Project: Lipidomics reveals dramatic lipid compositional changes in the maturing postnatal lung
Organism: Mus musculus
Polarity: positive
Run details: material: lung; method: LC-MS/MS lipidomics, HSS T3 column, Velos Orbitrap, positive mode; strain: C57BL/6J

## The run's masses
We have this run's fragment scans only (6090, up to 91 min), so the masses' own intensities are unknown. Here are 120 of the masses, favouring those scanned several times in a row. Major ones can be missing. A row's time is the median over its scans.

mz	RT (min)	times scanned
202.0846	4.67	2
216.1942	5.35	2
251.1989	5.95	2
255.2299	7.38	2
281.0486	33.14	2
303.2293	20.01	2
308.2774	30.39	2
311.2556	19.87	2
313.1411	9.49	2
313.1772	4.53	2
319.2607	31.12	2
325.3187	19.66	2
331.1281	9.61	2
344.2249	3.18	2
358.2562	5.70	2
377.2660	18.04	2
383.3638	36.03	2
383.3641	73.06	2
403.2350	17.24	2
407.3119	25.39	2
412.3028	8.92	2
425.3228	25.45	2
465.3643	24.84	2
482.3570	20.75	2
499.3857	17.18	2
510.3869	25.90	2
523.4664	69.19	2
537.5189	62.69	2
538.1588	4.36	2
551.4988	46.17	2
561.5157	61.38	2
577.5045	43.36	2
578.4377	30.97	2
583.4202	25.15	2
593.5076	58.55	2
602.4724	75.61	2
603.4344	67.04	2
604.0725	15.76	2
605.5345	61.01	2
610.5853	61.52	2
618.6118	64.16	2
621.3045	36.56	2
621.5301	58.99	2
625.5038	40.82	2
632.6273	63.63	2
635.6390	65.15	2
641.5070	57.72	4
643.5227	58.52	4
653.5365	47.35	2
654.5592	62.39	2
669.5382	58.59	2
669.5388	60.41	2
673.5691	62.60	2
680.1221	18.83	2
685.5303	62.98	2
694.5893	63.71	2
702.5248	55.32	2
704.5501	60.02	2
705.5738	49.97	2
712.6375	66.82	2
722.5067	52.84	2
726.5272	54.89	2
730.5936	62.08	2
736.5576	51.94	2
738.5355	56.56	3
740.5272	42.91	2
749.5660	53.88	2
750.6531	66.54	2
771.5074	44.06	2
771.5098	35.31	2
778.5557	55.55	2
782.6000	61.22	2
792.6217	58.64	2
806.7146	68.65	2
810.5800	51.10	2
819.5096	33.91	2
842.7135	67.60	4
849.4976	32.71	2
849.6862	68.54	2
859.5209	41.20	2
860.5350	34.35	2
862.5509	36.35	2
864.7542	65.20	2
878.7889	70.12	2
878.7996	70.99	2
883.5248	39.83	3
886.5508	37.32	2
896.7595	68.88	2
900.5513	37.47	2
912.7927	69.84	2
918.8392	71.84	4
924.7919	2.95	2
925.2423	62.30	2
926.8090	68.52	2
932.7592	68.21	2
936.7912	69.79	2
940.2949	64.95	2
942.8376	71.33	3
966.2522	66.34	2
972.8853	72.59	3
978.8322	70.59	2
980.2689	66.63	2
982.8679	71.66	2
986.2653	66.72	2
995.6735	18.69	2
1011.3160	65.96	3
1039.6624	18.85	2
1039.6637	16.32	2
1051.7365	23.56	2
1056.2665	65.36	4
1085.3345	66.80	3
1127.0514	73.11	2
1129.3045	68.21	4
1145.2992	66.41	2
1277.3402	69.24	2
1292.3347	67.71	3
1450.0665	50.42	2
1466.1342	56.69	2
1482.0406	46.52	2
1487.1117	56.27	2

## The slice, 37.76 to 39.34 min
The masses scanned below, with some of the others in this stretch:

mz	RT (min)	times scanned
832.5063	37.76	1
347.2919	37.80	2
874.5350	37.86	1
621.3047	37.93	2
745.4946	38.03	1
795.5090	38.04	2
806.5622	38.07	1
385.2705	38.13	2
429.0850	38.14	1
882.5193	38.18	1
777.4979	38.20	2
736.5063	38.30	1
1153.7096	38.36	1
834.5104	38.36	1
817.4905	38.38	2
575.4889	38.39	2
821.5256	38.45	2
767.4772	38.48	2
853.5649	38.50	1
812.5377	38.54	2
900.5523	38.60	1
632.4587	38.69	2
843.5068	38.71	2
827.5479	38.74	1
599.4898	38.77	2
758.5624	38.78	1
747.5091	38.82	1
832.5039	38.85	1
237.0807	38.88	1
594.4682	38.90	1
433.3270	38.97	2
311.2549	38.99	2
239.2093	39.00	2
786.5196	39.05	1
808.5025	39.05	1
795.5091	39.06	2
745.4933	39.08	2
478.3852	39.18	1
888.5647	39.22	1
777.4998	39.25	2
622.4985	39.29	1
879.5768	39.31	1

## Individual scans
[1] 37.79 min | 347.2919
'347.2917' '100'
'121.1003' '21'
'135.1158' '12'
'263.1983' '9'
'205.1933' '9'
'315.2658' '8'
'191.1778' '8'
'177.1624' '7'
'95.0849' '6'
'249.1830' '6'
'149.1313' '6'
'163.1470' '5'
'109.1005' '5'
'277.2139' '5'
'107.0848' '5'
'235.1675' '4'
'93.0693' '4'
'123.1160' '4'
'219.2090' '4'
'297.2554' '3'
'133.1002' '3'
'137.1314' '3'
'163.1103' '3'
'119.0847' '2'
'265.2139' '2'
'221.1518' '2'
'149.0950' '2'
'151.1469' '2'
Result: Tentatively the lipid FA 22:4 methyl ester (C23H38O2, [M+H]+). Confidence 0.60.
Peaks: m/z 347.2917 C23H39O2+ (precursor) | m/z 315.2658 C22H35O+ loss of CH4O | m/z 297.2554 C22H33+ | m/z 277.2139 C18H29O2+ loss of C5H10 | m/z 265.2139 C17H29O2+ loss of C6H10 | m/z 263.1983 C17H27O2+ loss of C6H12 | m/z 249.1830 C16H25O2+ loss of C7H14 | m/z 235.1675 C15H23O2+ | m/z 221.1518 C14H21O2+ | m/z 219.2090 C16H27+ | m/z 205.1933 C15H25+ | m/z 191.1778 C14H23+ | m/z 177.1624 C13H21+ | m/z 163.1470 C12H19+ | m/z 163.1103 C11H15O+ | m/z 151.1469 C11H19+ | m/z 149.1313 C11H17+ | m/z 149.0950 C10H13O+ | m/z 137.1314 C10H17+ | m/z 135.1158 C10H15+ | m/z 133.1002 C10H13+ | m/z 123.1160 C9H15+ | m/z 121.1003 C9H13+ | m/z 119.0847 C9H11+ | m/z 109.1005 C8H13+ | m/z 107.0848 C8H11+ | m/z 95.0849 C7H11+ | m/z 93.0693 C7H9+

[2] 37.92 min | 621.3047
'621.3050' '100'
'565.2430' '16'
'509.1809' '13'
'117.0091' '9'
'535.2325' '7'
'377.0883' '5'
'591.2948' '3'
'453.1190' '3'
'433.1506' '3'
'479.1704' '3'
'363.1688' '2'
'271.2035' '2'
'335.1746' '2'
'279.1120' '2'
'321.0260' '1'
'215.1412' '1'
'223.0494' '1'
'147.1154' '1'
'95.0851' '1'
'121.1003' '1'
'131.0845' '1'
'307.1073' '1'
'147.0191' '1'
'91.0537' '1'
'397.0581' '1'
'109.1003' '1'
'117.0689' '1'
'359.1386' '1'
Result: Tentative composition C33H51O7P2+. This spectrum alone may not be enough to confirm it. Confidence 0.61.
Peaks: m/z 621.3050 C33H51O7P2+ (precursor) | m/z 591.2948 C32H49O6P2+ loss of CH2O | m/z 565.2430 C29H43O7P2+ loss of C4H8 | m/z 535.2325 C28H41O6P2+ loss of C5H10O | m/z 509.1809 C25H35O7P2+ | m/z 479.1704 C24H33O6P2+ | m/z 453.1190 C21H27O7P2+ | m/z 433.1506 C19H31O7P2+ | m/z 397.0581 C17H19O7P2+ | m/z 377.0883 C15H23O7P2+ | m/z 363.1688 C20H28O4P+ | m/z 335.1746 C19H28O3P+ | m/z 321.0260 C11H15O7P2+ | m/z 307.1073 C16H20O4P+ | m/z 279.1120 C15H20O3P+ | m/z 271.2035 C19H27O+ | m/z 223.0494 C11H12O3P+ | m/z 215.1412 C15H19O+ | m/z 147.1154 C11H15+ | m/z 147.0191 C5H8O3P+ | m/z 131.0845 C10H11+ | m/z 121.1003 C9H13+ | m/z 95.0851 C7H11+ | m/z 91.0537 C7H7+

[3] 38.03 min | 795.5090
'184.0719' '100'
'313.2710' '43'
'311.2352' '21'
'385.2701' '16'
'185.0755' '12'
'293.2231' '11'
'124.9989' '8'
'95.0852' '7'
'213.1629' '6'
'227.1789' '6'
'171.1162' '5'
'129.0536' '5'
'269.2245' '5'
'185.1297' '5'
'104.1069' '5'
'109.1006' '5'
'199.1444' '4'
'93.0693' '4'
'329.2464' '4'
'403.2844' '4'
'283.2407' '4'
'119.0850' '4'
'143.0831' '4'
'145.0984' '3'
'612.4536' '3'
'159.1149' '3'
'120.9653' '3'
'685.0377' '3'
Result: Fragments with one fitting formula: 171.1162 C13H15+, 129.0536 C6H9O3+, 95.0852 C7H11+.

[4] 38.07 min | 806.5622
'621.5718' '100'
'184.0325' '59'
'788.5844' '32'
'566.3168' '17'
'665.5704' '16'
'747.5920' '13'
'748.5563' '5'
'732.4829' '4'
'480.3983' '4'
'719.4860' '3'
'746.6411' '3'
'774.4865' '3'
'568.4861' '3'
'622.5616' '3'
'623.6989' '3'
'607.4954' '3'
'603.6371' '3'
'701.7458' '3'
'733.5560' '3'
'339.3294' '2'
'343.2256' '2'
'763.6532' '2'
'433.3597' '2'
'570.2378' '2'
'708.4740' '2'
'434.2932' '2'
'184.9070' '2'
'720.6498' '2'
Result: Tentative composition C46H81NO8P+.

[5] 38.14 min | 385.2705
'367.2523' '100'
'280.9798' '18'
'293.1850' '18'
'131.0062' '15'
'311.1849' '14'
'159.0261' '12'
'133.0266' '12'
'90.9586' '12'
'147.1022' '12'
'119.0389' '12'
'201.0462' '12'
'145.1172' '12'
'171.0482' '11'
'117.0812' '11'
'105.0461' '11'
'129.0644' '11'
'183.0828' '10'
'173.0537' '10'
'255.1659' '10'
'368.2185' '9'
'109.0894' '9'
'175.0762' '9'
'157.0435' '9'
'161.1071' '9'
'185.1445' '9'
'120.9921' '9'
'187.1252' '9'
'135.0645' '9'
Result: The ion is C25H37O3+. This scan alone may not settle the call. Some main peaks are unassigned, so the spectrum may be mixed.

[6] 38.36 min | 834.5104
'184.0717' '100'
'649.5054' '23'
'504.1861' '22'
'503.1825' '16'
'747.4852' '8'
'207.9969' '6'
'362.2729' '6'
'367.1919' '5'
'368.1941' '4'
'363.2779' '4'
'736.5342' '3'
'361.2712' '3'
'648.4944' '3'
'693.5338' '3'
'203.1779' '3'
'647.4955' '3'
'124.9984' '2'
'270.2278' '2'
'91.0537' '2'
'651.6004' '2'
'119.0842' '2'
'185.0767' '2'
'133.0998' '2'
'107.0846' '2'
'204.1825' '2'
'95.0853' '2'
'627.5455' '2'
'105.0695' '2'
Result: Tentatively the lipid PS 40:8 (C46H74NO10P, [M+H]+). What was isolated is the M+2 isotope of that ion. Confidence 0.62.

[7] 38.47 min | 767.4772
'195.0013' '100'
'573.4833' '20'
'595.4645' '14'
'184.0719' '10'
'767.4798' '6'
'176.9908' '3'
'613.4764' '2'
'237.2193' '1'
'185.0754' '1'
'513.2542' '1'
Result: Ion C40H73NaO10P+, likely [M+Na]+ of C40H73O10P; structure open. Confidence 0.99. Class: Glycerophospholipids.
Peaks: m/z 767.4798 C40H73NaO10P+ (precursor) | m/z 195.0013 C3H9NaO6P+

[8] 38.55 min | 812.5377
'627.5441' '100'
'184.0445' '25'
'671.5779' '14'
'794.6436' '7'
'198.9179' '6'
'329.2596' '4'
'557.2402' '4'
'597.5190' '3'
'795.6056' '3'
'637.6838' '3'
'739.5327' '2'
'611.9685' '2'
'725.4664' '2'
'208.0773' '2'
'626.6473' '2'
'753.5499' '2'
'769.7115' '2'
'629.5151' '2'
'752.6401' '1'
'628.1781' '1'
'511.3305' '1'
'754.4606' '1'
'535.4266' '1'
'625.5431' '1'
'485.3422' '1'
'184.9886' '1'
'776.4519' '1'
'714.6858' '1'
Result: Ion C44H79NO10P+, likely [M+H]+ of C44H78NO10P; structure open. Confidence 0.92. Class: Glycerophospholipids. This scan alone may not settle the call.
Peaks: m/z 627.5441 C38H76O4P+ | m/z 184.0445 C4H10NO7+

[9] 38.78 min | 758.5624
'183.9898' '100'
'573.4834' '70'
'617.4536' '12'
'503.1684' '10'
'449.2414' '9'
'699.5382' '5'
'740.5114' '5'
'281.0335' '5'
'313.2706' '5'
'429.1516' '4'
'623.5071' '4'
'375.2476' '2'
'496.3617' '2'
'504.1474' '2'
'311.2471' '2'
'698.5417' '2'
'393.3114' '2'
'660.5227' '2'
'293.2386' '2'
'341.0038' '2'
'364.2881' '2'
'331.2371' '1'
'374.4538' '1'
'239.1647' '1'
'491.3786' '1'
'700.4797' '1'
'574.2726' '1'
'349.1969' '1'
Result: Tentative composition C42H81NO8P+. Confidence 0.84.
Peaks: m/z 573.4834 C37H65O4+ | m/z 313.2706 C19H37O3+ | m/z 183.9898 C7H5O4P+•

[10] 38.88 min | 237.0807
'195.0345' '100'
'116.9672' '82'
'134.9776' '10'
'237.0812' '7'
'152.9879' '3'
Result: Likely inorganic or metal-containing ion. Confidence 0.93.

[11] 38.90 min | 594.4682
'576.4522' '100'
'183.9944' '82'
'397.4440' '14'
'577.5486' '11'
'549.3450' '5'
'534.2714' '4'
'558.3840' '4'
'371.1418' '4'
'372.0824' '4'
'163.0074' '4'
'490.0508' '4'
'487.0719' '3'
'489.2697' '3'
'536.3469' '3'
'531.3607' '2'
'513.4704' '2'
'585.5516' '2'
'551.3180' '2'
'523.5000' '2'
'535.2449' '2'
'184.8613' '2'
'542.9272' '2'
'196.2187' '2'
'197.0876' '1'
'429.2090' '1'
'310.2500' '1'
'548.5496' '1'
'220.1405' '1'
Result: Tentative composition C35H64NO6+.

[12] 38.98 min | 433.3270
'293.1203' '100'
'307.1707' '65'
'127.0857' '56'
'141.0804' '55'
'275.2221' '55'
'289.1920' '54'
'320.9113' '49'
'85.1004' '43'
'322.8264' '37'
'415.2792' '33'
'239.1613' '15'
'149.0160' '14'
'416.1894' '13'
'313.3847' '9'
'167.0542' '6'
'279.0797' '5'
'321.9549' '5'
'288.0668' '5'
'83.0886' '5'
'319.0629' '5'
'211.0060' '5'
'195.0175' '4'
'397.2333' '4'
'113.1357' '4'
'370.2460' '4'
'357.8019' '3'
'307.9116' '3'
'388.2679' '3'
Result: Tentative composition C27H45O4+. This scan alone may not settle the call. Some main peaks are unassigned, so the spectrum may be mixed.

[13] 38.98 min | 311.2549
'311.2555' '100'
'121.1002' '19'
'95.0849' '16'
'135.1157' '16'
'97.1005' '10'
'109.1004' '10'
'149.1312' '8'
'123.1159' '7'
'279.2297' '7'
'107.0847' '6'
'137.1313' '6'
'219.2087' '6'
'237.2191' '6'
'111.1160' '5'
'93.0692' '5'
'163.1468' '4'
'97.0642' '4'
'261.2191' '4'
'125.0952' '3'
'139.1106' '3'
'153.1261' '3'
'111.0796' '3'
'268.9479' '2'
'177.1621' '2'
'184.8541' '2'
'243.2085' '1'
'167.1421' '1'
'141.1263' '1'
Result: The ion is C19H35O3+. Confidence 1.00.
Peaks: m/z 311.2555 C19H35O3+ (precursor) | m/z 279.2297 C18H31O2+ loss of CH4O | m/z 261.2191 C18H29O+ | m/z 243.2085 C18H27+ | m/z 237.2191 C16H29O+ loss of C3H6O2 | m/z 219.2087 C16H27+ loss of C3H8O3 | m/z 177.1621 C13H21+ | m/z 167.1421 C11H19O+ | m/z 163.1468 C12H19+ | m/z 153.1261 C10H17O+ | m/z 149.1312 C11H17+ | m/z 141.1263 C9H17O+ | m/z 139.1106 C9H15O+ | m/z 137.1313 C10H17+ | m/z 135.1157 C10H15+ | m/z 125.0952 C8H13O+ | m/z 123.1159 C9H15+ | m/z 121.1002 C9H13+ | m/z 111.1160 C8H15+ | m/z 111.0796 C7H11O+ | m/z 109.1004 C8H13+ | m/z 107.0847 C8H11+ | m/z 97.1005 C7H13+ | m/z 97.0642 C6H9O+ | m/z 95.0849 C7H11+ | m/z 93.0692 C7H9+

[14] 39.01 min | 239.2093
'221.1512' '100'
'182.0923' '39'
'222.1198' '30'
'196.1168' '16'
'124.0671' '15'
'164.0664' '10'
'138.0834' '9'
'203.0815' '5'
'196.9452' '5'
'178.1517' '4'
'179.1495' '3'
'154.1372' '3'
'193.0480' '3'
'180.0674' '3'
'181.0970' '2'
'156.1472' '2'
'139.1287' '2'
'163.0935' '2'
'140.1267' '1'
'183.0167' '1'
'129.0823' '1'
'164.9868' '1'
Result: The ion is C14H27N2O+. This scan alone may not settle the call. Some main peaks are unassigned, so the spectrum may be mixed.

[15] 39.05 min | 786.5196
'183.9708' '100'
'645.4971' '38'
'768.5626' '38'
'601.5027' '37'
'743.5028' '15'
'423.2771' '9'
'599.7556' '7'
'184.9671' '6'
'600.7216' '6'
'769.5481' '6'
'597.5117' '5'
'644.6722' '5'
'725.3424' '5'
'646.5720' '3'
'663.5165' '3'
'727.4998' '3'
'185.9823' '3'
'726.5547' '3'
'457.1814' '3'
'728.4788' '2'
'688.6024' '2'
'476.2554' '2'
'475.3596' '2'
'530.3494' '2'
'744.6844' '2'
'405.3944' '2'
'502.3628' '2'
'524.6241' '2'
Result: Tentative composition C42H77NO10P+. This scan alone may not settle the call.

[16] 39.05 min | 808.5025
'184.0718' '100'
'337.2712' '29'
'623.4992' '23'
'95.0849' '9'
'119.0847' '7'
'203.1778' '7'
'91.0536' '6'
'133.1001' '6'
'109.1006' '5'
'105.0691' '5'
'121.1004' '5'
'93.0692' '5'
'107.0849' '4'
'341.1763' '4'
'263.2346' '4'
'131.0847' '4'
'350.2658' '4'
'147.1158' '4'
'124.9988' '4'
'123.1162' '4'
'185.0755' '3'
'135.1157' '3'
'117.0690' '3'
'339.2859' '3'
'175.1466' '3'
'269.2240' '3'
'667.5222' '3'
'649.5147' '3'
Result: Ion C44H75NO10P+, likely [M+H]+ of C44H74NO10P; structure open. Confidence 0.96. Class: Glycerophospholipids.
Peaks: m/z 337.2712 C21H37O3+ | m/z 263.2346 C18H31O+ | m/z 203.1778 C15H23+ | m/z 184.0718 C5H15NO4P+ | m/z 133.1001 C10H13+ | m/z 121.1004 C9H13+ | m/z 119.0847 C9H11+ | m/z 109.1006 C8H13+ | m/z 107.0849 C8H11+ | m/z 105.0691 C8H9+ | m/z 95.0849 C7H11+ | m/z 93.0692 C7H9+ | m/z 91.0536 C7H7+

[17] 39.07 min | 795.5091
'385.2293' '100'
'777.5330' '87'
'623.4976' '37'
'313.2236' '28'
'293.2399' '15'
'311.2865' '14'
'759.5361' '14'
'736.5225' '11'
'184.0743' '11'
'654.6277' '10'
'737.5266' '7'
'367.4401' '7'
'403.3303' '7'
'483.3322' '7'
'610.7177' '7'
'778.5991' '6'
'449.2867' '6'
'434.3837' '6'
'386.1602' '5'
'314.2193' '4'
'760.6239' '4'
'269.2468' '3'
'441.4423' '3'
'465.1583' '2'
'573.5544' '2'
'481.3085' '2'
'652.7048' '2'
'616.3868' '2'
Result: The ion is C44H76O10P+. This scan alone may not settle the call.

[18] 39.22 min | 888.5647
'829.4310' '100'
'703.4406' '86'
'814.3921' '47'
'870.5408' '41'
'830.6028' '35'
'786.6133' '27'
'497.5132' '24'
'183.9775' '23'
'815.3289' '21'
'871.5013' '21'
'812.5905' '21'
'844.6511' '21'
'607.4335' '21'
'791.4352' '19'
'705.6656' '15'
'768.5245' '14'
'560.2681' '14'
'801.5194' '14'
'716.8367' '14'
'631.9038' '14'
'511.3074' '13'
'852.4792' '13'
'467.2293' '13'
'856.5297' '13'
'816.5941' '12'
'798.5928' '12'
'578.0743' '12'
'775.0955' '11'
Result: Tentative composition C48H84NNaO10P+. This ion alone may not settle the call.

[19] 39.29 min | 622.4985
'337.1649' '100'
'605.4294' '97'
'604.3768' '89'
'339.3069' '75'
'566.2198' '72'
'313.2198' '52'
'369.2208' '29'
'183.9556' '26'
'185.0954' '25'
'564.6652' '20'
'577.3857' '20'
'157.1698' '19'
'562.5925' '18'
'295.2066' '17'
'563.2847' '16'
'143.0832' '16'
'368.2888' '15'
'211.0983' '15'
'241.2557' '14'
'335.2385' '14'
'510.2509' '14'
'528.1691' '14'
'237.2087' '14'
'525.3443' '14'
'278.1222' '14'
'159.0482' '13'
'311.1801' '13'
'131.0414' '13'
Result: Tentative composition C37H68NO6+. Some main peaks are unassigned, so the spectrum may be mixed.

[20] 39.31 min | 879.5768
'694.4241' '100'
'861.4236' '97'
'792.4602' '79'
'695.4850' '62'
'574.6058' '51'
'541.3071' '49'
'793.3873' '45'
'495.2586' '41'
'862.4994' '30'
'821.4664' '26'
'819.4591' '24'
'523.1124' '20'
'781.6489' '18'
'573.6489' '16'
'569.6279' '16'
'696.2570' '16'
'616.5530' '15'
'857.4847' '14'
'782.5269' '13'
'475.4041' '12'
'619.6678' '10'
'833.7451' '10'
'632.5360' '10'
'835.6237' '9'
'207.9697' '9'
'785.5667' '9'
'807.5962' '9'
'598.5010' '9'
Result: Tentative composition C48H84N2O10P+. This ion alone may not settle the call.

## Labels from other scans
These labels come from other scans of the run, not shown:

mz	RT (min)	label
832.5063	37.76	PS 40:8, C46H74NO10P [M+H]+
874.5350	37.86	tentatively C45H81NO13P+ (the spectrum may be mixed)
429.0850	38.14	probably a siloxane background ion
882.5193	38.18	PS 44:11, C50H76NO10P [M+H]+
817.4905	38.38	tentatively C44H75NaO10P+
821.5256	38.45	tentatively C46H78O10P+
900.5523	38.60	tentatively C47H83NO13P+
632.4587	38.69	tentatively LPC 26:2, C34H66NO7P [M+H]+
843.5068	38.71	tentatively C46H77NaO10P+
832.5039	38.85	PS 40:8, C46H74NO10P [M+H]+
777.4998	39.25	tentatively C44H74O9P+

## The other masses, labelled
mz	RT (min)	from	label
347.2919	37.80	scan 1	tentatively FA 22:4 methyl ester, C23H38O2 [M+H]+
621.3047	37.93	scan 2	tentatively C33H51O7P2+
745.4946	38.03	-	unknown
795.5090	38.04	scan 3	unknown
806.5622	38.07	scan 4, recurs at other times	tentatively C46H81NO8P+ (perhaps background, or a peak's tail)
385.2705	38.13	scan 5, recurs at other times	probably C25H37O3+ (the spectrum may be mixed) (perhaps background, or a peak's tail)
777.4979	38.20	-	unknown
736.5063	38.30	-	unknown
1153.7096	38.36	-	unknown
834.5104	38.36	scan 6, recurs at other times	perhaps an isotope peak of C46H75NO10P+ (perhaps background, or a peak's tail)
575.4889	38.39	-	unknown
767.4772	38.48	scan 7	probably C40H73O10P [M+Na]+
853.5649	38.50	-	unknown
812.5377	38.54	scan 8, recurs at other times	probably C44H78NO10P [M+H]+ (perhaps background, or a peak's tail)
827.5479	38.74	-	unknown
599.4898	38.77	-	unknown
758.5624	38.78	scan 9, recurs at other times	tentatively C42H81NO8P+ (perhaps background, or a peak's tail)
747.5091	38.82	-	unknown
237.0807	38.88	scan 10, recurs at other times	probably an inorganic or metal-containing ion (perhaps background, or a peak's tail)
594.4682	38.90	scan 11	tentatively C35H64NO6+
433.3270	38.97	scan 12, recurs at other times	tentatively C27H45O4+ (the spectrum may be mixed) (perhaps background, or a peak's tail)
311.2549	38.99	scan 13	C19H35O3+
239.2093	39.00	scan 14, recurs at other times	probably C14H27N2O+ (the spectrum may be mixed) (perhaps background, or a peak's tail)
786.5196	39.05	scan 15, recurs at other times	tentatively C42H77NO10P+ (perhaps background, or a peak's tail)
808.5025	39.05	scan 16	probably C44H74NO10P [M+H]+
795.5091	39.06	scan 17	probably C44H76O10P+
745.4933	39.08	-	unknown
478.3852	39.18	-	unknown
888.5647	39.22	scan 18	tentatively C48H84NNaO10P+
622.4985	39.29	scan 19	tentatively C37H68NO6+ (the spectrum may be mixed)
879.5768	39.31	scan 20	tentatively C48H84N2O10P+